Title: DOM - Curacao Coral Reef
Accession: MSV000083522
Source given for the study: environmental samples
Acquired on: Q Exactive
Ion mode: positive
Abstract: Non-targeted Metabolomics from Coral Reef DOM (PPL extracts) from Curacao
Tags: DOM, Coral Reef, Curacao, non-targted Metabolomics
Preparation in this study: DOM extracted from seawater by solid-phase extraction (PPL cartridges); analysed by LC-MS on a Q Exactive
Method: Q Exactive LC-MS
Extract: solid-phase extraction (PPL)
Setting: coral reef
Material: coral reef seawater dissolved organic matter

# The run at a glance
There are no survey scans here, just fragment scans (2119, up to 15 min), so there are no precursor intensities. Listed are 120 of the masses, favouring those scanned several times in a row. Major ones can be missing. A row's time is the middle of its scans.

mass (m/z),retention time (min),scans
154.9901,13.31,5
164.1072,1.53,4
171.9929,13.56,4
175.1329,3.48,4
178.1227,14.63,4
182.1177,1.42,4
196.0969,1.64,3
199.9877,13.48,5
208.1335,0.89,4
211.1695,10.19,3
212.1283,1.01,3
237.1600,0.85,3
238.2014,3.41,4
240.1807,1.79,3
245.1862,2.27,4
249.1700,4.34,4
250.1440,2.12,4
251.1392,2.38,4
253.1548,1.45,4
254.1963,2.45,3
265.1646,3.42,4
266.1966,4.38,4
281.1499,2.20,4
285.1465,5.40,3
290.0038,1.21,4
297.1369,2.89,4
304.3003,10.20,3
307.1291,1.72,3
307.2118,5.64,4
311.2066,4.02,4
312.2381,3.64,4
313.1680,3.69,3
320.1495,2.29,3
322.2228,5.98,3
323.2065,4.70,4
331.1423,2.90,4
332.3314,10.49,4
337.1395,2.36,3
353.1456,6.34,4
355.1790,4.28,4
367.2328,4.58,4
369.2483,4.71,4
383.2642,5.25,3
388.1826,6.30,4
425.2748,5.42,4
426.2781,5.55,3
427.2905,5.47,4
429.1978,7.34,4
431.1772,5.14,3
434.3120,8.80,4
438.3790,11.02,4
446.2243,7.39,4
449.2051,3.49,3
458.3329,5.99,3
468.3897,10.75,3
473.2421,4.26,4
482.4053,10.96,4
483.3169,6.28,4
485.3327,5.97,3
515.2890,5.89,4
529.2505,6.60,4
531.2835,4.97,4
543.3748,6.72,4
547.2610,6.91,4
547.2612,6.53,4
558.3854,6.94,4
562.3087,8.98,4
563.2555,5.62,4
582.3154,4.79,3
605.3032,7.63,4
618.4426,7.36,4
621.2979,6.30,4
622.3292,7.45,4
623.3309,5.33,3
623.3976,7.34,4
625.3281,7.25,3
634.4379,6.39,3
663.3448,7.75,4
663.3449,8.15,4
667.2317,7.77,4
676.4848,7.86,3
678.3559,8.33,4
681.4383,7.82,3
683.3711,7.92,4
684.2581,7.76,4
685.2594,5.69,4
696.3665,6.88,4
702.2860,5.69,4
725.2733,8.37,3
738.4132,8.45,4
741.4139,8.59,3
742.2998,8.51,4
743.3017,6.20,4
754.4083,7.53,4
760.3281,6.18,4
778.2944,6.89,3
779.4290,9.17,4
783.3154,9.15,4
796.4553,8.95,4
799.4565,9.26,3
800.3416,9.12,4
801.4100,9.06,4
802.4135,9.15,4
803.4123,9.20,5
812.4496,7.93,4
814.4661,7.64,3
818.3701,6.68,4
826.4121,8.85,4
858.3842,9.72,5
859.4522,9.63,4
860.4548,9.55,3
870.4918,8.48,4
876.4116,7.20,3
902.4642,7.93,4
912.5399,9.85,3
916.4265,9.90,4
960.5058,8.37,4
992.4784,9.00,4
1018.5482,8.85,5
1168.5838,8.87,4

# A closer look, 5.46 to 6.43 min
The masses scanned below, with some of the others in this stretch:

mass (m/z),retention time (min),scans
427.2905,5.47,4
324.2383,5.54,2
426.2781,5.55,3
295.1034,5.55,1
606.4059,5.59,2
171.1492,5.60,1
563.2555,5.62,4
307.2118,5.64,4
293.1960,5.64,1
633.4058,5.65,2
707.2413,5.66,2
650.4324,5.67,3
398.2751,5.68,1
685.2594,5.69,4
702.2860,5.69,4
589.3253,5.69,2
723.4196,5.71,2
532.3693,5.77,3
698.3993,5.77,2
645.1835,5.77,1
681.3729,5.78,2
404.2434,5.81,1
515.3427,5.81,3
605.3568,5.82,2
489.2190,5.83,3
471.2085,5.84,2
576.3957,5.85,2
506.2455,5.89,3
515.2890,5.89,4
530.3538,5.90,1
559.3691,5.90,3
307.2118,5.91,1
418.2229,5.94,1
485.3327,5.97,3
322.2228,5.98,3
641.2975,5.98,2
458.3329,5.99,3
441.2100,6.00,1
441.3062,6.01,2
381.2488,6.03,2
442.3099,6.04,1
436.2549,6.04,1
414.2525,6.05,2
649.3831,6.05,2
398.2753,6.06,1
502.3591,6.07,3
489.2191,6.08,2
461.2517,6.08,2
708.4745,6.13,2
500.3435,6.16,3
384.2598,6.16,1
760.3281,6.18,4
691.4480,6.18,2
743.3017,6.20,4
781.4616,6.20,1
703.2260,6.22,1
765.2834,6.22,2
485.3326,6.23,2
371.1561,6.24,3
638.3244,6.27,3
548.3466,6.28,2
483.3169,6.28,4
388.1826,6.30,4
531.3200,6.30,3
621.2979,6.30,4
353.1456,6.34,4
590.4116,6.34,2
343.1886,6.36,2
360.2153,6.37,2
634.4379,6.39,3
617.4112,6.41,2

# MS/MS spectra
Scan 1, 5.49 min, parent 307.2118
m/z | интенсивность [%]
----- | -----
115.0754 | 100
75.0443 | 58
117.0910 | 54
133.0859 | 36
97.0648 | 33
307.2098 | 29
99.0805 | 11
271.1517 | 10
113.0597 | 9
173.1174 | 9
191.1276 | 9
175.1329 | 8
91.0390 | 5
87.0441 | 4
Ion formula C15H31O6+; adduct and structure open. Confidence 0.99.
Fragment ions: m/z 307.2098 C15H31O6+ precursor; m/z 191.1276 C9H19O4+; m/z 175.1329 C9H19O3+; m/z 173.1174 C9H17O3+; m/z 133.0859 C6H13O3+; m/z 117.0910 C6H13O2+; m/z 115.0754 C6H11O2+; m/z 113.0597 C6H9O2+; m/z 99.0805 C6H11O+; m/z 97.0648 C6H9O+; m/z 91.0390 C3H7O3+; m/z 87.0441 C4H7O2+; m/z 75.0443 C3H7O2+

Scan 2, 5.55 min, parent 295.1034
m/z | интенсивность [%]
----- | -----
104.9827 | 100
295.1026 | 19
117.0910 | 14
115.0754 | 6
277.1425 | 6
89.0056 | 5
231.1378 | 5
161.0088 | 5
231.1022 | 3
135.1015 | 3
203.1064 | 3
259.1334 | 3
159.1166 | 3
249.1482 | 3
Fragments with one fitting formula: 117.0910 C6H13O2+, 115.0754 C6H11O2+.

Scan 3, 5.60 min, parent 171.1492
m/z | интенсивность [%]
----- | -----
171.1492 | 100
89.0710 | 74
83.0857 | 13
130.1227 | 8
C9H19N2O+; most likely C9H18N2O as [M+H]+. No structure assigned. Confidence 0.95.
Candidates for C9H18N2O [M+H]+, with the chance of each: 3-Cyclohexyl-1,1-dimethylurea, CN(C)C(=O)NC1CCCCC1, p=10%; something else, p=90%
Fragment ions: m/z 171.1492 C9H19N2O+ precursor; m/z 130.1227 C7H16NO+; m/z 89.0710 C3H9N2O+; m/z 83.0857 C6H11+

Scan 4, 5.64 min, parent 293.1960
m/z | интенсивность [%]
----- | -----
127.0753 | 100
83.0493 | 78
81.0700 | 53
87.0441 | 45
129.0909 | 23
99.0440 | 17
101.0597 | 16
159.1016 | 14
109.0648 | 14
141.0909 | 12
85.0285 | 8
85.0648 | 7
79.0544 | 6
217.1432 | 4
C14H29O6+; most likely C14H28O6 as [M+H]+. No structure assigned. Confidence 0.97.
Fragment ions: m/z 159.1016 C8H15O3+; m/z 141.0909 C8H13O2+; m/z 129.0909 C7H13O2+; m/z 127.0753 C7H11O2+; m/z 109.0648 C7H9O+; m/z 101.0597 C5H9O2+; m/z 99.0440 C5H7O2+; m/z 87.0441 C4H7O2+; m/z 85.0648 C5H9O+; m/z 85.0285 C4H5O2+; m/z 83.0493 C5H7O+; m/z 81.0700 C6H9+; m/z 79.0544 C6H7+

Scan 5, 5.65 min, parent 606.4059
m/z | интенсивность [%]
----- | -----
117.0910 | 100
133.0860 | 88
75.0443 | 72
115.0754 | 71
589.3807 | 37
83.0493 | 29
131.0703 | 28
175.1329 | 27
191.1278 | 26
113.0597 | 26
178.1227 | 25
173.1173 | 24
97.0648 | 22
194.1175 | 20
Ion formula C27H60NO13+; adduct and structure open. Confidence 0.94. Likely class: Organooxygen compounds. This scan alone may not settle the call.
Fragment ions: m/z 589.3807 C27H57O13+; m/z 194.1175 C11H16NO2+; m/z 191.1278 C9H19O4+; m/z 178.1227 C11H16NO+; m/z 175.1329 C9H19O3+; m/z 173.1173 C9H17O3+; m/z 133.0860 C6H13O3+; m/z 131.0703 C6H11O3+; m/z 117.0910 C6H13O2+; m/z 115.0754 C6H11O2+; m/z 113.0597 C6H9O2+; m/z 97.0648 C6H9O+; m/z 83.0493 C5H7O+; m/z 75.0443 C3H7O2+

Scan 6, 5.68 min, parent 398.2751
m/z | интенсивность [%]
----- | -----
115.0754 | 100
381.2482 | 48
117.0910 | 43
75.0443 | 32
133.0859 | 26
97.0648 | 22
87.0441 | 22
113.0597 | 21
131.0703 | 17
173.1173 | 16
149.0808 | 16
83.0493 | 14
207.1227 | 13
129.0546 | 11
C18H40NO8+; most likely C18H36O8 as [M+NH4]+. No structure assigned. Confidence 1.00.
Fragment ions: m/z 381.2482 C18H37O8+; m/z 207.1227 C9H19O5+; m/z 173.1173 C9H17O3+; m/z 149.0808 C6H13O4+; m/z 133.0859 C6H13O3+; m/z 131.0703 C6H11O3+; m/z 129.0546 C6H9O3+; m/z 117.0910 C6H13O2+; m/z 115.0754 C6H11O2+; m/z 113.0597 C6H9O2+; m/z 97.0648 C6H9O+; m/z 87.0441 C4H7O2+; m/z 83.0493 C5H7O+; m/z 75.0443 C3H7O2+

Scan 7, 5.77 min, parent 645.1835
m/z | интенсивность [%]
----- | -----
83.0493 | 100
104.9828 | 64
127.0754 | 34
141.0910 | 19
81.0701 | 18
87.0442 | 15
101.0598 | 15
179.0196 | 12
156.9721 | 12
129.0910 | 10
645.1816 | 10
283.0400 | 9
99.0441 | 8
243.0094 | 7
Fragments with one fitting formula: 141.0910 C8H13O2+, 129.0910 C7H13O2+, 127.0754 C7H11O2+, 101.0598 C5H9O2+, 99.0441 C5H7O2+, 87.0442 C4H7O2+, 83.0493 C5H7O+, 81.0701 C6H9+.

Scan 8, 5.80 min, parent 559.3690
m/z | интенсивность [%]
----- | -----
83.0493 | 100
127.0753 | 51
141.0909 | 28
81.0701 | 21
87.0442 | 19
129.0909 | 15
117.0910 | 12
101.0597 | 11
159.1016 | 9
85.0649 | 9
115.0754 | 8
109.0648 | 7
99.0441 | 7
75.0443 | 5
Ion formula C26H55O12+; adduct and structure open. Another ion of the same compound would help confirm this. Confidence 0.92.
Fragment ions: m/z 159.1016 C8H15O3+; m/z 141.0909 C8H13O2+; m/z 129.0909 C7H13O2+; m/z 127.0753 C7H11O2+; m/z 117.0910 C6H13O2+; m/z 115.0754 C6H11O2+; m/z 109.0648 C7H9O+; m/z 101.0597 C5H9O2+; m/z 99.0441 C5H7O2+; m/z 87.0442 C4H7O2+; m/z 85.0649 C5H9O+; m/z 83.0493 C5H7O+; m/z 81.0701 C6H9+; m/z 75.0443 C3H7O2+

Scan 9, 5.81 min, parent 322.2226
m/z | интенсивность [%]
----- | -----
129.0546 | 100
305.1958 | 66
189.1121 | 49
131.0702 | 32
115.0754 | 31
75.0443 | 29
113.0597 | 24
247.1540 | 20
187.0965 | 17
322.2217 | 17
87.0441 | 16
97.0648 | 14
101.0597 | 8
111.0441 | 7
C15H32NO6+; most likely C15H28O6 as [M+NH4]+. No structure assigned. Confidence 0.97.
Fragment ions: m/z 322.2217 C15H32NO6+ precursor; m/z 305.1958 C15H29O6+; m/z 247.1540 C12H23O5+; m/z 189.1121 C9H17O4+; m/z 131.0702 C6H11O3+; m/z 129.0546 C6H9O3+; m/z 115.0754 C6H11O2+; m/z 113.0597 C6H9O2+; m/z 111.0441 C6H7O2+; m/z 101.0597 C5H9O2+; m/z 97.0648 C6H9O+; m/z 87.0441 C4H7O2+; m/z 75.0443 C3H7O2+

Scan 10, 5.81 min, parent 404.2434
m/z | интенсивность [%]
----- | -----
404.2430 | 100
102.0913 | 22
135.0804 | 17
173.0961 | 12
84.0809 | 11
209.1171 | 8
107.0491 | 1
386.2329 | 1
C23H34NO5+; most likely C23H33NO5 as [M+H]+. No structure assigned. Confidence 0.98. Likely class: Benzene and substituted derivatives.
Candidates for C23H33NO5 [M+H]+, with the chance of each: CN(C)CC(O)COc1ccc(C(C)(C)c2ccc(OCC(O)CO)cc2)cc1 (in silico), p=10%; CCNCC(O)COc1ccc(C(C)(C)c2ccc(OCC(O)CO)cc2)cc1 (in silico), p=9%; something else, p=81%
Fragment ions: m/z 404.2430 C23H34NO5+ precursor; m/z 386.2329 C23H32NO4+; m/z 209.1171 C12H17O3+; m/z 173.0961 C12H13O+; m/z 135.0804 C9H11O+; m/z 107.0491 C7H7O+; m/z 102.0913 C5H12NO+; m/z 84.0809 C5H10N+

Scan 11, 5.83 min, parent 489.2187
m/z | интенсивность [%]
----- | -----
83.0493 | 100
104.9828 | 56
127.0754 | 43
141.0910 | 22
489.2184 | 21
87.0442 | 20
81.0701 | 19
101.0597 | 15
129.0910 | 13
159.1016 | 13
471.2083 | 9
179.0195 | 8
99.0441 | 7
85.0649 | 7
Candidate ion formulas, none certain: C20H41O9S2+ 0.76. If right, neutral C20H40O9S2, [M+H]+. Assuming C20H41O9S2+: fragment formulas: 471.2083 C20H39O8S2+, 159.1016 C8H15O3+, 141.0910 C8H13O2+, 129.0910 C7H13O2+, 127.0754 C7H11O2+, 101.0597 C5H9O2+, 99.0441 C5H7O2+, 87.0442 C4H7O2+, 85.0649 C5H9O+, 83.0493 C5H7O+, 81.0701 C6H9+.

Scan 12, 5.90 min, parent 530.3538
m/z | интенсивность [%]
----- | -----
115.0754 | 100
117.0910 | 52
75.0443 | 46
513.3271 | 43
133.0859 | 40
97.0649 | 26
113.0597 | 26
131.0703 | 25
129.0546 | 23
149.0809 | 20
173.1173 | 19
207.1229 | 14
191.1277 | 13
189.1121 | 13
C24H52NO11+; most likely C24H48O11 as [M+NH4]+. No structure assigned. Confidence 0.99.
Fragment ions: m/z 513.3271 C24H49O11+; m/z 207.1229 C9H19O5+; m/z 191.1277 C9H19O4+; m/z 189.1121 C9H17O4+; m/z 173.1173 C9H17O3+; m/z 149.0809 C6H13O4+; m/z 133.0859 C6H13O3+; m/z 131.0703 C6H11O3+; m/z 129.0546 C6H9O3+; m/z 117.0910 C6H13O2+; m/z 115.0754 C6H11O2+; m/z 113.0597 C6H9O2+; m/z 97.0649 C6H9O+; m/z 75.0443 C3H7O2+

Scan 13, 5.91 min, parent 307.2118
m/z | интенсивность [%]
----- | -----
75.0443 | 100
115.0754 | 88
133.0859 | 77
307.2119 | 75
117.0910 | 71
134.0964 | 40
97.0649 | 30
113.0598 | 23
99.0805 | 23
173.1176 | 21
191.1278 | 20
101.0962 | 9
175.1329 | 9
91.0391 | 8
Ion formula C15H31O6+; adduct and structure open. Confidence 0.99.
Fragment ions: m/z 307.2119 C15H31O6+ precursor; m/z 191.1278 C9H19O4+; m/z 175.1329 C9H19O3+; m/z 173.1176 C9H17O3+; m/z 133.0859 C6H13O3+; m/z 117.0910 C6H13O2+; m/z 115.0754 C6H11O2+; m/z 113.0598 C6H9O2+; m/z 101.0962 C6H13O+; m/z 99.0805 C6H11O+; m/z 97.0649 C6H9O+; m/z 91.0391 C3H7O3+; m/z 75.0443 C3H7O2+

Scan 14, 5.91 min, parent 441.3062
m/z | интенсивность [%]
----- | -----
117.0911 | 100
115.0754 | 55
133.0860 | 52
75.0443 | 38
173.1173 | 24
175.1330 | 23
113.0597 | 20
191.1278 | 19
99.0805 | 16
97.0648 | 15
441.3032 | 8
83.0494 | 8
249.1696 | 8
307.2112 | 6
C21H45O9+; most likely C21H44O9 as [M+H]+. No structure assigned. Confidence 0.98. Likely class: Organooxygen compounds.
Fragment ions: m/z 441.3032 C21H45O9+ precursor; m/z 307.2112 C15H31O6+; m/z 249.1696 C12H25O5+; m/z 191.1278 C9H19O4+; m/z 175.1330 C9H19O3+; m/z 173.1173 C9H17O3+; m/z 133.0860 C6H13O3+; m/z 117.0911 C6H13O2+; m/z 115.0754 C6H11O2+; m/z 113.0597 C6H9O2+; m/z 99.0805 C6H11O+; m/z 97.0648 C6H9O+; m/z 83.0494 C5H7O+; m/z 75.0443 C3H7O2+

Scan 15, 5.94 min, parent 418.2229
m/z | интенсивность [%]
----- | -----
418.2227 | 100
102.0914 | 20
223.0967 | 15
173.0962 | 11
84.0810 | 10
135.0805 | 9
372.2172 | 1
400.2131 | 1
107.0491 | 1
Ion formula C23H32NO6+; adduct and structure open. Confidence 0.99. Likely class: Benzene and substituted derivatives.
Fragment ions: m/z 418.2227 C23H32NO6+ precursor; m/z 400.2131 C23H30NO5+; m/z 372.2172 C22H30NO4+; m/z 223.0967 C12H15O4+; m/z 173.0962 C12H13O+; m/z 135.0805 C9H11O+; m/z 107.0491 C7H7O+; m/z 102.0914 C5H12NO+; m/z 84.0810 C5H10N+

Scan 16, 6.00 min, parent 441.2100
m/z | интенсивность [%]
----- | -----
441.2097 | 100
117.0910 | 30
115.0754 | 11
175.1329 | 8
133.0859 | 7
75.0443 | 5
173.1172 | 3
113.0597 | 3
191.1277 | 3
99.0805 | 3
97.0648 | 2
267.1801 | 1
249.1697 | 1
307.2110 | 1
C20H34NaO9+; most likely C20H34O9 as [M+Na]+. No structure assigned. Another ion of the same compound would help confirm this. Confidence 0.92.
Fragment ions: m/z 441.2097 C20H34NaO9+ precursor; m/z 267.1801 C12H27O6+; m/z 249.1697 C12H25O5+; m/z 191.1277 C9H19O4+; m/z 175.1329 C9H19O3+; m/z 173.1172 C9H17O3+; m/z 133.0859 C6H13O3+; m/z 117.0910 C6H13O2+; m/z 115.0754 C6H11O2+; m/z 113.0597 C6H9O2+; m/z 99.0805 C6H11O+; m/z 97.0648 C6H9O+; m/z 75.0443 C3H7O2+

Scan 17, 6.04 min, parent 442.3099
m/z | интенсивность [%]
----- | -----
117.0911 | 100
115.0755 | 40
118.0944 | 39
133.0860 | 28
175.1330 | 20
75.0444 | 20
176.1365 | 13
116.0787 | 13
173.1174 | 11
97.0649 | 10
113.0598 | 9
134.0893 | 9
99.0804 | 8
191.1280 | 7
Fragments with one fitting formula: 173.1174 C9H17O3+, 133.0860 C6H13O3+, 117.0911 C6H13O2+, 115.0755 C6H11O2+, 113.0598 C6H9O2+, 99.0804 C6H11O+, 97.0649 C6H9O+, 75.0444 C3H7O2+. Possible markers: 133.0860 (polyethylene glycol unit).

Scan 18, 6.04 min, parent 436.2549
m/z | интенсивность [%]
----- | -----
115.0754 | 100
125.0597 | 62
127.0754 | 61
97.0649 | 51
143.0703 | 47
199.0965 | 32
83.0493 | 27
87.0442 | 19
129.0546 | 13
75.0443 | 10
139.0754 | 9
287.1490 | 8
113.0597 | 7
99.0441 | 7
Comes out with scan 16, and the two masses fit one molecule, C20H34O9, as [M+Na]+ there and [M+NH4]+ here. So this ion is probably C20H38NO9+.
Fragment ions: m/z 287.1490 C14H23O6+; m/z 199.0965 C10H15O4+; m/z 143.0703 C7H11O3+; m/z 139.0754 C8H11O2+; m/z 129.0546 C6H9O3+; m/z 127.0754 C7H11O2+; m/z 125.0597 C7H9O2+; m/z 115.0754 C6H11O2+; m/z 113.0597 C6H9O2+; m/z 99.0441 C5H7O2+; m/z 97.0649 C6H9O+; m/z 87.0442 C4H7O2+; m/z 83.0493 C5H7O+; m/z 75.0443 C3H7O2+

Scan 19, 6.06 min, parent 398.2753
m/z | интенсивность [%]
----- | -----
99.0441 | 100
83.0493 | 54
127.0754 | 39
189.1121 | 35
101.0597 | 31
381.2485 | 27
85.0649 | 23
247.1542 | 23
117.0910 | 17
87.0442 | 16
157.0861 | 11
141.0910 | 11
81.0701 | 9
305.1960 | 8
C18H40NO8+; most likely C18H36O8 as [M+NH4]+. No structure assigned. Confidence 0.95.
Fragment ions: m/z 381.2485 C18H37O8+; m/z 305.1960 C15H29O6+; m/z 189.1121 C9H17O4+; m/z 157.0861 C8H13O3+; m/z 141.0910 C8H13O2+; m/z 127.0754 C7H11O2+; m/z 117.0910 C6H13O2+; m/z 101.0597 C5H9O2+; m/z 99.0441 C5H7O2+; m/z 87.0442 C4H7O2+; m/z 85.0649 C5H9O+; m/z 83.0493 C5H7O+; m/z 81.0701 C6H9+

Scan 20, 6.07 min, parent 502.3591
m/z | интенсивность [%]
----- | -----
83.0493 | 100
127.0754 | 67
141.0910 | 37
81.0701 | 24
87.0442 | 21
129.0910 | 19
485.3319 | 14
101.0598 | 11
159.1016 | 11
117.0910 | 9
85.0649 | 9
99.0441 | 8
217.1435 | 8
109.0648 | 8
C23H52NO10+; most likely C23H48O10 as [M+NH4]+. No structure assigned. Confidence 0.99.
Fragment ions: m/z 485.3319 C23H49O10+; m/z 217.1435 C11H21O4+; m/z 159.1016 C8H15O3+; m/z 141.0910 C8H13O2+; m/z 129.0910 C7H13O2+; m/z 127.0754 C7H11O2+; m/z 117.0910 C6H13O2+; m/z 109.0648 C7H9O+; m/z 101.0598 C5H9O2+; m/z 99.0441 C5H7O2+; m/z 87.0442 C4H7O2+; m/z 85.0649 C5H9O+; m/z 83.0493 C5H7O+; m/z 81.0701 C6H9+

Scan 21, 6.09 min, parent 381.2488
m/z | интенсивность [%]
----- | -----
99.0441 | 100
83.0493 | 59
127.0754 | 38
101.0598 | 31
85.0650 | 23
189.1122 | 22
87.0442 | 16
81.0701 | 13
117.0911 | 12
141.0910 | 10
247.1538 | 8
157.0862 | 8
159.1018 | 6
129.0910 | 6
Appears at about the same time as scan 19, and together they fit one molecule, C18H36O8, as [M+NH4]+ there and [M+H]+ here. That would make the ion C18H37O8+.
Fragment ions: m/z 247.1538 C12H23O5+; m/z 189.1122 C9H17O4+; m/z 159.1018 C8H15O3+; m/z 157.0862 C8H13O3+; m/z 141.0910 C8H13O2+; m/z 129.0910 C7H13O2+; m/z 127.0754 C7H11O2+; m/z 117.0911 C6H13O2+; m/z 101.0598 C5H9O2+; m/z 99.0441 C5H7O2+; m/z 87.0442 C4H7O2+; m/z 85.0650 C5H9O+; m/z 83.0493 C5H7O+; m/z 81.0701 C6H9+

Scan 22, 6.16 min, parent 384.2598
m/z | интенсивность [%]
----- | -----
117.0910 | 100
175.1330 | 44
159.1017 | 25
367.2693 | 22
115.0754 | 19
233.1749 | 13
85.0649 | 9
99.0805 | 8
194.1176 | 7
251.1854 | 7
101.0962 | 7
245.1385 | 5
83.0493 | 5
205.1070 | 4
C17H38NO8+; most likely C17H34O8 as [M+NH4]+. No structure assigned. This scan alone may not settle the call. Confidence 0.78.
Fragment ions: m/z 251.1854 C12H27O5+; m/z 233.1749 C12H25O4+; m/z 194.1176 C11H16NO2+; m/z 175.1330 C9H19O3+; m/z 159.1017 C8H15O3+; m/z 117.0910 C6H13O2+; m/z 115.0754 C6H11O2+; m/z 101.0962 C6H13O+; m/z 99.0805 C6H11O+; m/z 85.0649 C5H9O+; m/z 83.0493 C5H7O+

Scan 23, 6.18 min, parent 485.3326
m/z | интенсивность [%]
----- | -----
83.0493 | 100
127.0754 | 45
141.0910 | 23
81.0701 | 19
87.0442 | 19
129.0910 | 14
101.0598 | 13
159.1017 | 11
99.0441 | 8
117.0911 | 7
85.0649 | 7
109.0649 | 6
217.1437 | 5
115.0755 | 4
C23H49O10+; most likely C23H48O10 as [M+H]+. No structure assigned. Confidence 0.93. Likely class: Organooxygen compounds.
Fragment ions: m/z 217.1437 C11H21O4+; m/z 159.1017 C8H15O3+; m/z 141.0910 C8H13O2+; m/z 129.0910 C7H13O2+; m/z 127.0754 C7H11O2+; m/z 117.0911 C6H13O2+; m/z 115.0755 C6H11O2+; m/z 109.0649 C7H9O+; m/z 101.0598 C5H9O2+; m/z 99.0441 C5H7O2+; m/z 87.0442 C4H7O2+; m/z 85.0649 C5H9O+; m/z 83.0493 C5H7O+; m/z 81.0701 C6H9+

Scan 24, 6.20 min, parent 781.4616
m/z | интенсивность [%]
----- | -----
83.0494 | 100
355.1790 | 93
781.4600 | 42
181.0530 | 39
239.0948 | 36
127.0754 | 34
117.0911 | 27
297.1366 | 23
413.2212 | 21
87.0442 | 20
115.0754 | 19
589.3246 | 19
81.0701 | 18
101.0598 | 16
Fragments with one fitting formula: 127.0754 C7H11O2+, 117.0911 C6H13O2+, 115.0754 C6H11O2+, 101.0598 C5H9O2+, 87.0442 C4H7O2+, 83.0494 C5H7O+, 81.0701 C6H9+.

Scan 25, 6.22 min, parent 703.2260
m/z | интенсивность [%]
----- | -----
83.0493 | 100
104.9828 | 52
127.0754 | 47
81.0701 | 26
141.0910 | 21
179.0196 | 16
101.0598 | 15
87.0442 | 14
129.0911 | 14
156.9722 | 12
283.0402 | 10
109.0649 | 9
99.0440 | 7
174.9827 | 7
Fragments with one fitting formula: 141.0910 C8H13O2+, 129.0911 C7H13O2+, 127.0754 C7H11O2+, 109.0649 C7H9O+, 101.0598 C5H9O2+, 99.0440 C5H7O2+, 87.0442 C4H7O2+, 83.0493 C5H7O+, 81.0701 C6H9+. Candidate ion formulas, none certain: C36H39N4O7S2+ 0.12.

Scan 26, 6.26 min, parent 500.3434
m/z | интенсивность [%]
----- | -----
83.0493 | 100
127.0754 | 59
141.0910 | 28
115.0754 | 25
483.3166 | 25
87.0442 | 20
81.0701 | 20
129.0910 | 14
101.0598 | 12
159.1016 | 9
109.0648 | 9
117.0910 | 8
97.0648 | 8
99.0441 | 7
C23H50NO10+; most likely C23H46O10 as [M+NH4]+. No structure assigned. Confidence 0.92.
Fragment ions: m/z 483.3166 C23H47O10+; m/z 159.1016 C8H15O3+; m/z 141.0910 C8H13O2+; m/z 129.0910 C7H13O2+; m/z 127.0754 C7H11O2+; m/z 117.0910 C6H13O2+; m/z 115.0754 C6H11O2+; m/z 109.0648 C7H9O+; m/z 101.0598 C5H9O2+; m/z 99.0441 C5H7O2+; m/z 97.0648 C6H9O+; m/z 87.0442 C4H7O2+; m/z 83.0493 C5H7O+; m/z 81.0701 C6H9+

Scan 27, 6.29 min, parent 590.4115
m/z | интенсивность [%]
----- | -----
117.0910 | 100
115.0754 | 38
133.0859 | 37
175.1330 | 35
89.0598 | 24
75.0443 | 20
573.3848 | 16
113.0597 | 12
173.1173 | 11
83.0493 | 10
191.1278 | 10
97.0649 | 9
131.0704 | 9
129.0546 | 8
C27H60NO12+; most likely C27H56O12 as [M+NH4]+. No structure assigned. Confidence 0.98.
Fragment ions: m/z 573.3848 C27H57O12+; m/z 191.1278 C9H19O4+; m/z 175.1330 C9H19O3+; m/z 173.1173 C9H17O3+; m/z 133.0859 C6H13O3+; m/z 131.0704 C6H11O3+; m/z 129.0546 C6H9O3+; m/z 117.0910 C6H13O2+; m/z 115.0754 C6H11O2+; m/z 113.0597 C6H9O2+; m/z 97.0649 C6H9O+; m/z 89.0598 C4H9O2+; m/z 83.0493 C5H7O+; m/z 75.0443 C3H7O2+

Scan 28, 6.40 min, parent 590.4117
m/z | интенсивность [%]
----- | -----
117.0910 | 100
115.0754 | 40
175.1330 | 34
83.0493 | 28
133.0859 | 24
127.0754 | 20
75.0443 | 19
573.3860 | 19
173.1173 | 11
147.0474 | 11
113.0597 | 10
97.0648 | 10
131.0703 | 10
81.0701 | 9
C27H60NO12+; most likely C27H56O12 as [M+NH4]+. No structure assigned. Confidence 0.98.
Fragment ions: m/z 573.3860 C27H57O12+; m/z 175.1330 C9H19O3+; m/z 173.1173 C9H17O3+; m/z 133.0859 C6H13O3+; m/z 131.0703 C6H11O3+; m/z 127.0754 C7H11O2+; m/z 117.0910 C6H13O2+; m/z 115.0754 C6H11O2+; m/z 113.0597 C6H9O2+; m/z 97.0648 C6H9O+; m/z 83.0493 C5H7O+; m/z 81.0701 C6H9+; m/z 75.0443 C3H7O2+

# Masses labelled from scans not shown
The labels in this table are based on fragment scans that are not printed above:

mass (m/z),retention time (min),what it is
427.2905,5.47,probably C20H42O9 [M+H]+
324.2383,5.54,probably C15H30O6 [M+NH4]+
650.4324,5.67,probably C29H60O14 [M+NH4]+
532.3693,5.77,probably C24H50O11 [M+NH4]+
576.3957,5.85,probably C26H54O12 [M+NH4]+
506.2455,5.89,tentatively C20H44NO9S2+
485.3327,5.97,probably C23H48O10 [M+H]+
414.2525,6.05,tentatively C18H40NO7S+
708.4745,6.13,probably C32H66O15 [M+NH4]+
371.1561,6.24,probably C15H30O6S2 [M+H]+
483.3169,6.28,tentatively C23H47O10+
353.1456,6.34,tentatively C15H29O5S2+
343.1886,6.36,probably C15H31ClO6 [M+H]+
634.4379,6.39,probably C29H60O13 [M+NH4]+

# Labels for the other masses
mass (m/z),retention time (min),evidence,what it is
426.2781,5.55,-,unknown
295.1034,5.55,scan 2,unknown
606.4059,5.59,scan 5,probably C27H60NO13+
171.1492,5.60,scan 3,probably C9H18N2O [M+H]+
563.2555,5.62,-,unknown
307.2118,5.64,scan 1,C15H31O6+
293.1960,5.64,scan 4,probably C14H28O6 [M+H]+
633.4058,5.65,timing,probably [M+H]+ of the molecule that gives 650.4324 (C29H60O14)
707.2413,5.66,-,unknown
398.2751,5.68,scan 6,probably C18H36O8 [M+NH4]+
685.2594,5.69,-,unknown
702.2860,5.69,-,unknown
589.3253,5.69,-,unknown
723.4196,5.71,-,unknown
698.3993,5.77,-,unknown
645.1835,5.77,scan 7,unknown
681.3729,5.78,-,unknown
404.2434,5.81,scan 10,probably C23H33NO5 [M+H]+
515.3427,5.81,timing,probably [M+H]+ of the molecule that gives 532.3693 (C24H50O11)
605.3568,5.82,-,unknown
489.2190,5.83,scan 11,unknown
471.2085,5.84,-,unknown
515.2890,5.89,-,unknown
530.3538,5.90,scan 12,probably C24H48O11 [M+NH4]+
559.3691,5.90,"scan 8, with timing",probably [M+H]+ of the molecule that gives 576.3957 (C26H54O12)
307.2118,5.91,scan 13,C15H31O6+
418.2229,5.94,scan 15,C23H32NO6+
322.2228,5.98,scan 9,probably C15H28O6 [M+NH4]+
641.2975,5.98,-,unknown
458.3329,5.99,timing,probably [M+NH4]+ of the molecule that gives 441.3062 (C21H44O9)
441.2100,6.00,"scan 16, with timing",probably [M+Na]+ of the molecule that gives 436.2549 (C20H34O9)
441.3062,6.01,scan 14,probably C21H44O9 [M+H]+
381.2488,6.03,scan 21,probably C18H36O8 [M+H]+
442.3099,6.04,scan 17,unknown
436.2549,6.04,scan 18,probably C20H34O9 [M+NH4]+
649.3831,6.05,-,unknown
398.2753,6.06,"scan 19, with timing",probably [M+NH4]+ of the molecule that gives 381.2488 (C18H36O8)
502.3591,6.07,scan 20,probably C23H48O10 [M+NH4]+
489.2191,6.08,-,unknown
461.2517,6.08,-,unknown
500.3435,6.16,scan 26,probably C23H46O10 [M+NH4]+
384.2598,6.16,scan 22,probably C17H34O8 [M+NH4]+
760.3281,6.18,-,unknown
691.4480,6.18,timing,probably [M+H]+ of the molecule that gives 708.4745 (C32H66O15)
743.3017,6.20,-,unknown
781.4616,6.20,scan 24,unknown
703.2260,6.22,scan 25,unknown
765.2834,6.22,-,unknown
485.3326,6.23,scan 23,probably C23H48O10 [M+H]+
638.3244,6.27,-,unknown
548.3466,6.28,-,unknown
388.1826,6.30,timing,probably [M+NH4]+ of the molecule that gives 371.1561 (C15H30O6S2)
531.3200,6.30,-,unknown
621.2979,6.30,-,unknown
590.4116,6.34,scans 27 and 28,probably C27H56O12 [M+NH4]+
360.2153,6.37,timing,probably [M+NH4]+ of the molecule that gives 343.1886 (C15H31ClO6)
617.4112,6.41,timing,probably [M+H]+ of the molecule that gives 634.4379 (C29H60O13)

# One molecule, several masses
- At 5.67 min, 2 masses probably come from one molecule, C29H60O14: 650.4324 [M+NH4]+ and 633.4058 [M+H]+.
- At 5.77 min, 2 masses probably come from one molecule, C24H50O11: 532.3693 [M+NH4]+ and 515.3427 [M+H]+.
- At 5.85 min, 2 masses probably come from one molecule, C26H54O12: 576.3957 [M+NH4]+ and 559.3691 [M+H]+.
- At 6.01 min, 2 masses probably come from one molecule, C21H44O9: 441.3062 [M+H]+ and 458.3329 [M+NH4]+.
- At 6.03 min, 2 masses probably come from one molecule, C18H36O8: 381.2488 [M+H]+ and 398.2753 [M+NH4]+.
- At 6.04 min, 2 masses probably come from one molecule, C20H34O9: 436.2549 [M+NH4]+ and 441.2100 [M+Na]+.
- At 6.13 min, 2 masses probably come from one molecule, C32H66O15: 708.4745 [M+NH4]+ and 691.4480 [M+H]+.
- At 6.24 min, 2 masses probably come from one molecule, C15H30O6S2: 371.1561 [M+H]+ and 388.1826 [M+NH4]+.
- At 6.36 min, 2 masses probably come from one molecule, C15H31ClO6: 343.1886 [M+H]+ and 360.2153 [M+NH4]+.
- At 6.39 min, 2 masses probably come from one molecule, C29H60O13: 634.4379 [M+NH4]+ and 617.4112 [M+H]+.